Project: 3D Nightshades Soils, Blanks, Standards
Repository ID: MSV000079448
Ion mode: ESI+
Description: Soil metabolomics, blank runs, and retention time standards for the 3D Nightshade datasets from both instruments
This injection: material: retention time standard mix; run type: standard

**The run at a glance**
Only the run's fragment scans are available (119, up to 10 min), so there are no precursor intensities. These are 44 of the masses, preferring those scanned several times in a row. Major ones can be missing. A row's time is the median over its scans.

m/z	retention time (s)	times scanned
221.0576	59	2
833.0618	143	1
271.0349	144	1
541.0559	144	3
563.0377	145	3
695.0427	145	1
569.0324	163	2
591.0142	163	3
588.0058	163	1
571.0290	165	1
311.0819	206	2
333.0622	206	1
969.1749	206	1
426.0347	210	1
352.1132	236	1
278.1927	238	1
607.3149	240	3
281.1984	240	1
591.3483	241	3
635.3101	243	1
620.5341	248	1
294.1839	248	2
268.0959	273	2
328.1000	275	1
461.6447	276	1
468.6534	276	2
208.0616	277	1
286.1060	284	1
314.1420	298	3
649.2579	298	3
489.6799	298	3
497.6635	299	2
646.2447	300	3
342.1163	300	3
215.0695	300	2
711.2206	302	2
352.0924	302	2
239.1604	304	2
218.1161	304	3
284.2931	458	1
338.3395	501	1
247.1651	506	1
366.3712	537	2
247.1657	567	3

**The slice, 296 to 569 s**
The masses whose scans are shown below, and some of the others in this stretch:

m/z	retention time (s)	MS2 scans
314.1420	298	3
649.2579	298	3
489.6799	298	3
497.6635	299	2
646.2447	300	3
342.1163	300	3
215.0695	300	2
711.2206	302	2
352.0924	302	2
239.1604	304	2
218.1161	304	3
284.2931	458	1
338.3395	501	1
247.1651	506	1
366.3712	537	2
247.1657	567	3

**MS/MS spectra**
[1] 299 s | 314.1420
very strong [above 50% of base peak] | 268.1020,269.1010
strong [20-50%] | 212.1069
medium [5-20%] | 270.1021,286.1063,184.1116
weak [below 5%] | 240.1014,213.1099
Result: Likely calcium adduct ion: CaC17H24NO2+.

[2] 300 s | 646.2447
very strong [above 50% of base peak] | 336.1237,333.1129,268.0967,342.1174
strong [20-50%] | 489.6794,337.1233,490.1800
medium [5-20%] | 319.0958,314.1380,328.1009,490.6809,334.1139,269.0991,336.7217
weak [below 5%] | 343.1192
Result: Tentative formulas, best first: C39H36NO8+ 0.14.

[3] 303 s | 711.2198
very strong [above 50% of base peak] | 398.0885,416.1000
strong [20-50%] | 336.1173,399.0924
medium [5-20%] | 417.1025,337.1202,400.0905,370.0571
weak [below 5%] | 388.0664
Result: Tentative formulas, best first: C26H39N4O19+ 0.12.

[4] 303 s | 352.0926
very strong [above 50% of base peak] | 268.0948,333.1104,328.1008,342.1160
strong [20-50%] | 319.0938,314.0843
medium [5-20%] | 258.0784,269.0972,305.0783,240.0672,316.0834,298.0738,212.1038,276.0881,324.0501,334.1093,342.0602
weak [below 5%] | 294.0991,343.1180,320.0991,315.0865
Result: Likely Coumarin 314, CCOC(=O)c1cc2cc3c4c(c2oc1=O)CCCN4CCC3 (C18H19NO4, [M+K]+). Some main peaks are unassigned, so the spectrum may be mixed.

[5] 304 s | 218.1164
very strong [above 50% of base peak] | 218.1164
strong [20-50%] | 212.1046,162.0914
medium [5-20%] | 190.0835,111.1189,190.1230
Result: Composition C13H16NO2+; not identified further. This scan alone may not settle the call.

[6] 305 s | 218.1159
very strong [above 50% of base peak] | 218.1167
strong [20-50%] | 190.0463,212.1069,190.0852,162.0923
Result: Composition C13H16NO2+; not identified further. This scan alone may not settle the call.

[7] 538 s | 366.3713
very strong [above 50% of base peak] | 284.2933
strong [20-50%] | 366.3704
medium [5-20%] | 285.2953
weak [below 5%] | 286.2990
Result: [M+H]+ of C24H47NO; a weak lead is N-cyclohexyloctadecanamide, CCCCCCCCCCCCCCCCCC(=O)NC1CCCCC1 or something close to it.
Peak assignments: 366.3704 precursor | 284.2933 C18H38NO+ (loss of C6H10)

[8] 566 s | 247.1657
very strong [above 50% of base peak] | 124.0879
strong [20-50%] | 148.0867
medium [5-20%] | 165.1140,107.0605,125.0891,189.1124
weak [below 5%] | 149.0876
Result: Best ion formula, uncertain: C12H19N6+.
Peak assignments: 189.1124 C10H13N4+ (loss of C2H6N2) | 165.1140 C8H13N4+ (loss of C4H6N2) | 148.0867 C8H10N3+ (loss of C4H9N3) | 124.0879 C6H10N3+ | 107.0605 C6H7N2+

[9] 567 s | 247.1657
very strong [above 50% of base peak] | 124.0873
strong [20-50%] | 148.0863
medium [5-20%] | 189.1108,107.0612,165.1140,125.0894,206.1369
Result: Best ion formula, uncertain: C12H19N6+.
Peak assignments: 165.1140 C8H13N4+ (loss of C4H6N2) | 148.0863 C8H10N3+ (loss of C4H9N3) | 124.0873 C6H10N3+ | 107.0612 C6H7N2+

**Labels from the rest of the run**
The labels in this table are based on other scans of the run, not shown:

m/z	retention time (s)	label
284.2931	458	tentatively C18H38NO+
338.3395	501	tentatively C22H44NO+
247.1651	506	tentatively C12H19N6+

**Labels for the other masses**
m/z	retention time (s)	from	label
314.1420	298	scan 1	probably a calcium adduct ion
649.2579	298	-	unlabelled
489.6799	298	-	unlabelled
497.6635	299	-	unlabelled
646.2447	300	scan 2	unlabelled
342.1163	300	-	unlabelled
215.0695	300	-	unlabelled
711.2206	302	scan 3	unlabelled
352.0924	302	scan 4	likely Coumarin 314, C18H19NO4 [M+K]+ (the spectrum may be mixed), usually a lab contaminant
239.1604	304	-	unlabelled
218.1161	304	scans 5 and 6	probably C13H16NO2+
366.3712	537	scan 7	tentatively N-cyclohexyloctadecanamide or an isomer, C24H47NO [M+H]+, usually a lab contaminant
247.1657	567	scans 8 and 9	tentatively C12H19N6+